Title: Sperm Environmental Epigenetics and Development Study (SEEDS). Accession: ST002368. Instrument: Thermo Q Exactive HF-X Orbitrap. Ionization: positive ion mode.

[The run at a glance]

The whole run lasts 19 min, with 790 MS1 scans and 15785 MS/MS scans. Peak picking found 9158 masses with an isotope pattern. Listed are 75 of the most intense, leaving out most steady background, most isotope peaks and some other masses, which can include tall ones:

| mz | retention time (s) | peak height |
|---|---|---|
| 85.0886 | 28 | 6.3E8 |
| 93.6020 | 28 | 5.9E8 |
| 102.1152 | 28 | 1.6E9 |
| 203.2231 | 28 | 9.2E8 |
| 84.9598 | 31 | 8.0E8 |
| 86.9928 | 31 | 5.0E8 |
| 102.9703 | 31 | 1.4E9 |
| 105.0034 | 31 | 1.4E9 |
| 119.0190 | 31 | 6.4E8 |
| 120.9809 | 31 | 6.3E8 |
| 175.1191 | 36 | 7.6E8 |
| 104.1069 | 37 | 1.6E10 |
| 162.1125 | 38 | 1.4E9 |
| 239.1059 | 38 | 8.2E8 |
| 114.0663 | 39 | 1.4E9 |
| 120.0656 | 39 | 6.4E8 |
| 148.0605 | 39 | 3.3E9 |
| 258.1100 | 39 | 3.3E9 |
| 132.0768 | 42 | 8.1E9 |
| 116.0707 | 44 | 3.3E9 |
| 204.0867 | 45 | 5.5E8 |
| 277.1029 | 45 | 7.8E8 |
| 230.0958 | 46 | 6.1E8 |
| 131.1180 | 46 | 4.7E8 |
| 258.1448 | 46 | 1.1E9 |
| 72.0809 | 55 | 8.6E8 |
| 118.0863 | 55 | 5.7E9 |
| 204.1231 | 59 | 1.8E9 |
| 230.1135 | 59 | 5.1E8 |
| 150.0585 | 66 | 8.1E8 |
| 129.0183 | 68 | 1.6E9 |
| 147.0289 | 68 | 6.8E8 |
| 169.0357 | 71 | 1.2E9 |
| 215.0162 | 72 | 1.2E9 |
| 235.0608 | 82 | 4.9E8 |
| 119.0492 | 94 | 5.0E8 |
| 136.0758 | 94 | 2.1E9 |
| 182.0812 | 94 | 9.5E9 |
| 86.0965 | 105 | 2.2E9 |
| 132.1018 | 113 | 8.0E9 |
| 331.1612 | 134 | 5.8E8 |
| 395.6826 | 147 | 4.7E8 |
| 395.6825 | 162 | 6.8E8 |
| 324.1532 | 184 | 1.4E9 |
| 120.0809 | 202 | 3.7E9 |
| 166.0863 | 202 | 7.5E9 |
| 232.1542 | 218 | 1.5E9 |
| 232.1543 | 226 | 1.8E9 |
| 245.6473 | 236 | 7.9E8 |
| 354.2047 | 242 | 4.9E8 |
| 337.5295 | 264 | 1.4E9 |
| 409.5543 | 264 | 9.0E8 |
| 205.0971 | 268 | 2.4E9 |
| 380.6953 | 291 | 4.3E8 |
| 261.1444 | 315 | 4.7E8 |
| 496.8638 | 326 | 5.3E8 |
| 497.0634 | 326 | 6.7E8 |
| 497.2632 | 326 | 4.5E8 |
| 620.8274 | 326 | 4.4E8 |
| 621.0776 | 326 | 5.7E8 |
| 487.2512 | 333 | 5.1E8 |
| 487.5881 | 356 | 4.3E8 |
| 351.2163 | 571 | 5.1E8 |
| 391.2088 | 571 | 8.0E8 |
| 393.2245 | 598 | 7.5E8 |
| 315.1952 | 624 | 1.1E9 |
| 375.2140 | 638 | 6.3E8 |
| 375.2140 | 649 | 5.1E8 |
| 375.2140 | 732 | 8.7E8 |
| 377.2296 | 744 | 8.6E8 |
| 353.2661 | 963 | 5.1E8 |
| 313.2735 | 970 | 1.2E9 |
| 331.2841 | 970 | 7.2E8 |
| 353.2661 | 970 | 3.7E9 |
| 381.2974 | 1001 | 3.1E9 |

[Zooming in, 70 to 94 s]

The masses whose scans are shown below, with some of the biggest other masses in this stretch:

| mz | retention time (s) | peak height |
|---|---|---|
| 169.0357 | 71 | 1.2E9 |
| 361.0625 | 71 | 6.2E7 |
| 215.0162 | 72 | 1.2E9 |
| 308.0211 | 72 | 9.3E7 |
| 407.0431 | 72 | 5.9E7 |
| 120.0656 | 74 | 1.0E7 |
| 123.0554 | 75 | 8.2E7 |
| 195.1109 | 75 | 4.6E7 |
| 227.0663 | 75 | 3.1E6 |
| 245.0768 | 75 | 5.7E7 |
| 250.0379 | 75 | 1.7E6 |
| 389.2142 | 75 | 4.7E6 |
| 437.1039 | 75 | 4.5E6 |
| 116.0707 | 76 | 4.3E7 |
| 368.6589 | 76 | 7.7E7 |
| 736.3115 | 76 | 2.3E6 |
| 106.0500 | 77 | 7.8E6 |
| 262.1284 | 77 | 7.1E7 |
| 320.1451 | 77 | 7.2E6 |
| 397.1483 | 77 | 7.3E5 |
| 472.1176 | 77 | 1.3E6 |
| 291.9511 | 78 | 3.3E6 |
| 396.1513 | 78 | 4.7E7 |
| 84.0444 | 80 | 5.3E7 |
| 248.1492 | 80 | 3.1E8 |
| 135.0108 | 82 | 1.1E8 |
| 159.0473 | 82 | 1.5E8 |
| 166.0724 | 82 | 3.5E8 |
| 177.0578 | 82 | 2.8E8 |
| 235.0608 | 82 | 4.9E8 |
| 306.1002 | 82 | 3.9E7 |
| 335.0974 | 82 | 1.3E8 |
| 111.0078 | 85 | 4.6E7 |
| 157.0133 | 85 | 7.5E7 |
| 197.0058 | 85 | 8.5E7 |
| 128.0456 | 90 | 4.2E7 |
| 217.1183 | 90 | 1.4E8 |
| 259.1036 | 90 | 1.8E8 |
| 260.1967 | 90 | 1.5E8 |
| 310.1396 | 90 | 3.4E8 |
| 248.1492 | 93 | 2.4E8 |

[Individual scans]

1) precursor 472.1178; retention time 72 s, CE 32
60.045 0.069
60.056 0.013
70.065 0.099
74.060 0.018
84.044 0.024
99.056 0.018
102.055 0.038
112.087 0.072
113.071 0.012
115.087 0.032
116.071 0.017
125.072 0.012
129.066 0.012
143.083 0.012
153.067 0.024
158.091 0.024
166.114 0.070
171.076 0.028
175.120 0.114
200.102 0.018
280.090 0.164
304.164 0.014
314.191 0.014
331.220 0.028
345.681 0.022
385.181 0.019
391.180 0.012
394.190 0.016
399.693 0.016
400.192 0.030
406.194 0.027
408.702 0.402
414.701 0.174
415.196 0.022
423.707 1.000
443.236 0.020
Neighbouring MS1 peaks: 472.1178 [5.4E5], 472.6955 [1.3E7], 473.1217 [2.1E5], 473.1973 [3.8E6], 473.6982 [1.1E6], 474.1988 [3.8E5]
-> Small ions: 112.087 C5H10N3+, 70.065 C4H8N+, 60.045 C2H6NO+. The spectrum may be mixed.

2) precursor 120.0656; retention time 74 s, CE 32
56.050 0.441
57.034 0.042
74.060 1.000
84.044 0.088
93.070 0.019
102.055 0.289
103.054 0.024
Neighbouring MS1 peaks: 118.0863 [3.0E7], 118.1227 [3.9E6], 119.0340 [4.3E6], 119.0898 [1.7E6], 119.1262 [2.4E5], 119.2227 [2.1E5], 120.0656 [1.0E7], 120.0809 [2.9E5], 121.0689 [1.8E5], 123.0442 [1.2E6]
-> Peaks explained: 102.055 C4H8NO2+, 74.060 C3H8NO+, 56.050 C3H6N+. C4H10NO3+; most likely C4H9NO3 as [M+H]+. No structure assigned. Estimated probability 1.00. Likely class: Carboxylic acids and derivatives.
Structure candidates for C4H9NO3 [M+H]+, most likely first: threonine, CC(O)C(N)C(=O)O 16%; other 84%

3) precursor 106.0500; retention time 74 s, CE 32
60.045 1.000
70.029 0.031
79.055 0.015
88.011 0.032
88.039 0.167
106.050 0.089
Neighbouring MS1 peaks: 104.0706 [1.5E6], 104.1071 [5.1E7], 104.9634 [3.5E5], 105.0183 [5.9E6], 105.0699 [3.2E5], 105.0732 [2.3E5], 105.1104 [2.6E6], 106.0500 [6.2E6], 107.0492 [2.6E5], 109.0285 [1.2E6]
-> Fragments: 88.039 C3H6NO2+, 60.045 C2H6NO+. Ion formula C3H8NO3+; adduct and structure open. Estimated probability 1.00. Likely class: Carboxylic acids and derivatives.

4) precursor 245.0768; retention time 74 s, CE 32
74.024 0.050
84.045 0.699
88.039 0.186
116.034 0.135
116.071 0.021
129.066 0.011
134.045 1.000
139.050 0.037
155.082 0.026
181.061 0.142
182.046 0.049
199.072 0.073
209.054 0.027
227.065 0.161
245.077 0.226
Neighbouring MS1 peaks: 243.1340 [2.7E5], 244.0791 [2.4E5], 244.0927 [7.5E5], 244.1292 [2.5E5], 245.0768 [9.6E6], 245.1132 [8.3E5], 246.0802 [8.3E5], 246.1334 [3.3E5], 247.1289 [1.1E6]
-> Ion formula C9H13N2O6+; adduct and structure open. Estimated probability 1.00.

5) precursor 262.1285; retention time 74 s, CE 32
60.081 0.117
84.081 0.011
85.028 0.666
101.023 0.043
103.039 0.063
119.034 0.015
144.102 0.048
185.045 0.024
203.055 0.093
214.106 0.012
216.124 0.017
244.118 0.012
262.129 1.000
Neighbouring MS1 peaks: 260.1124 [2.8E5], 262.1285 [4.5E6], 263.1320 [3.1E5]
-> C11H19NO6, seen as [M+H]+: CAR 4:1;O2. Compound class: acylcarnitine.

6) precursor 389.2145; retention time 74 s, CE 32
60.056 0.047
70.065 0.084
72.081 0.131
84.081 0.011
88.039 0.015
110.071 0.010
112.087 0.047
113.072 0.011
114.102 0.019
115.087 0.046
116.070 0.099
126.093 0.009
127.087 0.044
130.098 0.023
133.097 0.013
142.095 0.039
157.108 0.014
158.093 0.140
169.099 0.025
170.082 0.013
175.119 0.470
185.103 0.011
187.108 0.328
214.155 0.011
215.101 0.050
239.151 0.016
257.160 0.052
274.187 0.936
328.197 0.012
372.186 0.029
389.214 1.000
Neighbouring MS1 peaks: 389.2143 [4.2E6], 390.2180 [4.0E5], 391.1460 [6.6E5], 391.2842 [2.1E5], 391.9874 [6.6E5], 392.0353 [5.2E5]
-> C15H29N6O6+; most likely C15H28N6O6 as [M+H]+. No structure assigned. Estimated probability 1.00. Likely class: Polypeptides.
Structure candidates for C15H28N6O6 [M+H]+, most likely first: aspartylvalylarginine, CC(C)C(NC(=O)C(N)CC(=O)O)C(=O)NC(CCCN=C(N)N)C(=O)O 43%; other 57%

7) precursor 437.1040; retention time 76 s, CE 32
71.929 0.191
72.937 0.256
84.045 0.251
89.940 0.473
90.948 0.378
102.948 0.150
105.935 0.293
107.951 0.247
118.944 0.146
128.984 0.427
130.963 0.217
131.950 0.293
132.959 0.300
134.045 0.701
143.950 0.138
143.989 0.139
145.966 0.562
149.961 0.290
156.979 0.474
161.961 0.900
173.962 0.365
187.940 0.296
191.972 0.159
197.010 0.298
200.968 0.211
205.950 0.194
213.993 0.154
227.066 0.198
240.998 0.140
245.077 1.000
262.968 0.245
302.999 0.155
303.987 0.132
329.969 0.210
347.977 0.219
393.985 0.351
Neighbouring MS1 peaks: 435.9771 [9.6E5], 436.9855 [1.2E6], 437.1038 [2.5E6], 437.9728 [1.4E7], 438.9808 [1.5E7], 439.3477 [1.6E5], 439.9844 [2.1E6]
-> Small ions: 84.045 C4H6NO+.

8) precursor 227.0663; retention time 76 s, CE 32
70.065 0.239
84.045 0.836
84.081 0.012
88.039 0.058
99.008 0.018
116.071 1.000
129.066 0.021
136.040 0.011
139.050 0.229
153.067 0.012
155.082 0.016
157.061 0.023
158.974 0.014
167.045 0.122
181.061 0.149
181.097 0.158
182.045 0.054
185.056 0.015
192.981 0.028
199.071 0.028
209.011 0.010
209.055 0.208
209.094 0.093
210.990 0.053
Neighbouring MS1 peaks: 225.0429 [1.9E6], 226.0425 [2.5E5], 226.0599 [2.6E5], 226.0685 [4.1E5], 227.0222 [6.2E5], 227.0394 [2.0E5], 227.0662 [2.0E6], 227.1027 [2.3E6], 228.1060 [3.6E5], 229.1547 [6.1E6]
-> Ion formula C9H11N2O5+; adduct and structure open. Estimated probability 1.00. The spectrum may be mixed.

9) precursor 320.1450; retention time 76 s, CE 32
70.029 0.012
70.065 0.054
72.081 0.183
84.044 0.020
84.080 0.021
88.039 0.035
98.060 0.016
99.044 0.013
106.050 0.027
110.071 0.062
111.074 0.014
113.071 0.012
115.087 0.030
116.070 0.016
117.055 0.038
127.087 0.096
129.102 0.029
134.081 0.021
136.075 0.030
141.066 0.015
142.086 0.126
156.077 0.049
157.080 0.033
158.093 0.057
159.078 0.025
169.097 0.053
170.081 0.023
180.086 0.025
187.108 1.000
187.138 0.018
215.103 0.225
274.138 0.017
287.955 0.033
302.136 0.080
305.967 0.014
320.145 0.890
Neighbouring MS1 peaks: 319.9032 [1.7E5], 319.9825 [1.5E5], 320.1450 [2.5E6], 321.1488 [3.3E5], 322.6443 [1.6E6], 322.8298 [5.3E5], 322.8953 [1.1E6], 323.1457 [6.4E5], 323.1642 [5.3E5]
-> C12H22N3O7+; most likely C12H21N3O7 as [M+H]+. No structure assigned. Estimated probability 0.99. Likely class: Polypeptides.
Structure candidates for C12H21N3O7 [M+H]+, most likely first: Asp-Val-Ser, CC(C)C(NC(=O)C(N)CC(=O)O)C(=O)NC(CO)C(=O)O 49%; other 51%

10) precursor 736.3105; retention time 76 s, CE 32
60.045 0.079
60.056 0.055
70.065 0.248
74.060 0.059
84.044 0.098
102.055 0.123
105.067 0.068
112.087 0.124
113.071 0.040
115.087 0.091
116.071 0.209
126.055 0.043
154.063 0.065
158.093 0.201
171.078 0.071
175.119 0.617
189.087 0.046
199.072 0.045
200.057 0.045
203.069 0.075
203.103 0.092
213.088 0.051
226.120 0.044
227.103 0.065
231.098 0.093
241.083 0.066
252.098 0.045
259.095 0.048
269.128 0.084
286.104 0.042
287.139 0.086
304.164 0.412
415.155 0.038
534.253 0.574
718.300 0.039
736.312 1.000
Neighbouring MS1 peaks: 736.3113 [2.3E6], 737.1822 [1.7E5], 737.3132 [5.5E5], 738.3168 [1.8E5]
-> Small ions: 158.093 C6H12N3O2+, 116.071 C5H10NO2+, 112.087 C5H10N3+, 102.055 C4H8NO2+, 70.065 C4H8N+.

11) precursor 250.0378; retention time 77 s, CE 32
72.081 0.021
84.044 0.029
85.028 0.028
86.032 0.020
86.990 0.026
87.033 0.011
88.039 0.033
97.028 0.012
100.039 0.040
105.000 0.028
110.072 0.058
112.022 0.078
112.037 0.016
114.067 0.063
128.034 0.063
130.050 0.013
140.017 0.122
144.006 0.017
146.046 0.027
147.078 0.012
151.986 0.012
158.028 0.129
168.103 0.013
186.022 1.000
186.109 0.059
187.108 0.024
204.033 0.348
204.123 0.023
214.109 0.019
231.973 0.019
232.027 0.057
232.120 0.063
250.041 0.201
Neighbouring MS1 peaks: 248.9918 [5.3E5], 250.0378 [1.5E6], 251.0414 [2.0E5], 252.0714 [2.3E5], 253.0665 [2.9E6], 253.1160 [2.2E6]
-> Peaks explained: 204.033 C7H10NO4S+, 186.022 C7H8NO3S+, 158.028 C6H8NO2S+. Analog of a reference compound (O=C(O)CCC(NC(CS)C(=O)O)C(=O)O); mass difference -2.0157, -H2. (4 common, 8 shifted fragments) Ion C8H12NO6S+, neutral C8H11NO6S. The formula is firmer than the structure.

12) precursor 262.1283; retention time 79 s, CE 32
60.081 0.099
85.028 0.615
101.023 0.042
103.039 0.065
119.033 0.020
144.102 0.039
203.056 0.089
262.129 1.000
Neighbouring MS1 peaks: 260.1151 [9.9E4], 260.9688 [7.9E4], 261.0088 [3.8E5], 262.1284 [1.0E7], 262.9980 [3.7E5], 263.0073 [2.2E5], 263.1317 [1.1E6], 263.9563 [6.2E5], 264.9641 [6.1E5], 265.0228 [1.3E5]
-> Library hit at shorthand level: CAR 4:1;O2 | C11H19NO6 | [M+H]+. (acylcarnitine)

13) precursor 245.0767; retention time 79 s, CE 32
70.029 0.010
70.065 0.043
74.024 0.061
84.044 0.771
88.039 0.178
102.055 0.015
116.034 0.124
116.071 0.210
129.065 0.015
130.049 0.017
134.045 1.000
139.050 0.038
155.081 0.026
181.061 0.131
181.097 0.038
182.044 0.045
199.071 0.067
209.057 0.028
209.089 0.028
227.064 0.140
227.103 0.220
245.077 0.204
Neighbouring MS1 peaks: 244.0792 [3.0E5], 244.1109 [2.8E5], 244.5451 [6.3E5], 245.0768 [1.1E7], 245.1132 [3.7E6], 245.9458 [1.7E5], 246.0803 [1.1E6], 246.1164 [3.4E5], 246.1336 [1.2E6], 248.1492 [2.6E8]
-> Assigned ions: 134.045 C4H8NO4+, 116.071 C5H10NO2+, 84.044 C4H6NO+. Ion formula C9H13N2O6+; adduct and structure open. Estimated probability 1.00.

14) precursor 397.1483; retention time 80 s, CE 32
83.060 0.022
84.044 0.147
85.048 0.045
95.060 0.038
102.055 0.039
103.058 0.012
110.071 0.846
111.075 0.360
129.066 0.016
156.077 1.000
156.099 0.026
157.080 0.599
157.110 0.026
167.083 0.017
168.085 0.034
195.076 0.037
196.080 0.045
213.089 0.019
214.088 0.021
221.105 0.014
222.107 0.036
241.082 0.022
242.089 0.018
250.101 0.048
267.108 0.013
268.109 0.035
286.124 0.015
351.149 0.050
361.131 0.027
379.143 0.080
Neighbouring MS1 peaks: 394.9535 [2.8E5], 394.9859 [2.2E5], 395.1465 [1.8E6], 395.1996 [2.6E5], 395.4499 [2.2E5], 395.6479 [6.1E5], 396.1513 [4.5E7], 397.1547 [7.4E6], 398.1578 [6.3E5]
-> Small ions: 156.077 C6H10N3O2+, 110.071 C5H8N3+, 84.044 C4H6NO+. The spectrum may be mixed.

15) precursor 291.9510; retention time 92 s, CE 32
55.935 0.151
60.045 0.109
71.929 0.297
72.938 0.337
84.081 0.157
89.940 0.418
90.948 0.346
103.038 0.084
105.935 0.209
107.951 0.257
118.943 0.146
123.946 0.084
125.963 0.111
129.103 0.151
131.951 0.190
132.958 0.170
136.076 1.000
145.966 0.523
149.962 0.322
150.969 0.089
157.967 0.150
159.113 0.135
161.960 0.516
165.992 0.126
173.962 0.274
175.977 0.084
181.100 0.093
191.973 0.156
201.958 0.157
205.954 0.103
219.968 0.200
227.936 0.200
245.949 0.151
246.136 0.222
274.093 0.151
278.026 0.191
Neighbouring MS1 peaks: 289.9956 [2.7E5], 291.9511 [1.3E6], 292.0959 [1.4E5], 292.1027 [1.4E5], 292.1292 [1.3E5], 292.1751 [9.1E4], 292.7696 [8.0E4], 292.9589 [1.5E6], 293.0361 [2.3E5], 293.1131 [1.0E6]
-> Reads as inorganic or metal-containing ion. Estimated probability 0.80.

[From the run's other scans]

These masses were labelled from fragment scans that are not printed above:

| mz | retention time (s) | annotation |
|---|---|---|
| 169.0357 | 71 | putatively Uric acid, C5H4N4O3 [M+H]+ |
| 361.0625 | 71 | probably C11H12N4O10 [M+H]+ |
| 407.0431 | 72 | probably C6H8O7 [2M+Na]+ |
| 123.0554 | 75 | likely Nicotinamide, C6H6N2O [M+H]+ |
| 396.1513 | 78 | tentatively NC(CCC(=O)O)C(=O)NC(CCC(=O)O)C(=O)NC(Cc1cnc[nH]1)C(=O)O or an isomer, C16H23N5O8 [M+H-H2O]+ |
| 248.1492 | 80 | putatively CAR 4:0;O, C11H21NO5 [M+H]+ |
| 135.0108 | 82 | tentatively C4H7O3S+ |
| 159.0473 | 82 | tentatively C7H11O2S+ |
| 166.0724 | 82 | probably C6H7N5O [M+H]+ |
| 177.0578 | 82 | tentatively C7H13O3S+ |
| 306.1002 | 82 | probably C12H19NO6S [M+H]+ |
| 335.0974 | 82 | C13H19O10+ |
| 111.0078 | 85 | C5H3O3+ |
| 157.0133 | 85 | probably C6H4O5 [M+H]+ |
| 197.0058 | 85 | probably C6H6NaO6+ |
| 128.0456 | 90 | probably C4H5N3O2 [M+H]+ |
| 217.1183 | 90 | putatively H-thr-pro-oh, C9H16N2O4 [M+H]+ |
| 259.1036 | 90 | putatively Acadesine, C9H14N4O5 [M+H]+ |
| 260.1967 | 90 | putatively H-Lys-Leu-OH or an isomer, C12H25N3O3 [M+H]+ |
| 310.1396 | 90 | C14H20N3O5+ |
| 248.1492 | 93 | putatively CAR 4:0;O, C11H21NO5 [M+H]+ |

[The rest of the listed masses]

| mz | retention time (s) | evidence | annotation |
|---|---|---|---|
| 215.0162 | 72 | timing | probably [M+Na]+ of the molecule that gives 407.0431 (C6H8O7) |
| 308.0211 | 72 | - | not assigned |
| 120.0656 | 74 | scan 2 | probably C4H9NO3 [M+H]+ |
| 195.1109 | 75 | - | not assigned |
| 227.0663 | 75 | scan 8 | C9H11N2O5+ (the spectrum may be mixed) |
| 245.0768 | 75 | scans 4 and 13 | C9H13N2O6+ |
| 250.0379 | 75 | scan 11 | C8H12NO6S+ |
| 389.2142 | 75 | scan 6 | probably C15H28N6O6 [M+H]+ |
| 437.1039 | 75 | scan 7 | not assigned |
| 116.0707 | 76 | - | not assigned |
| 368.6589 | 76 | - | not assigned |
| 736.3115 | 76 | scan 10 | not assigned |
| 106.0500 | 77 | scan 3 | C3H8NO3+ |
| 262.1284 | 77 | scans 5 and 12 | putatively CAR 4:1;O2, C11H19NO6 [M+H]+ |
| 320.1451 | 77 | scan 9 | probably C12H21N3O7 [M+H]+ |
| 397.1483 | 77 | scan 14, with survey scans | probably an isotope peak of 396.1513 |
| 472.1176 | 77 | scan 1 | not assigned |
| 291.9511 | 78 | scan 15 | probably an inorganic or metal-containing ion |
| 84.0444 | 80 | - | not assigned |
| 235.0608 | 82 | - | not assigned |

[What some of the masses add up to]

- At 72 s, 2 masses probably come from one molecule, C6H8O7: 407.0431 [2M+Na]+ and 215.0162 [M+Na]+.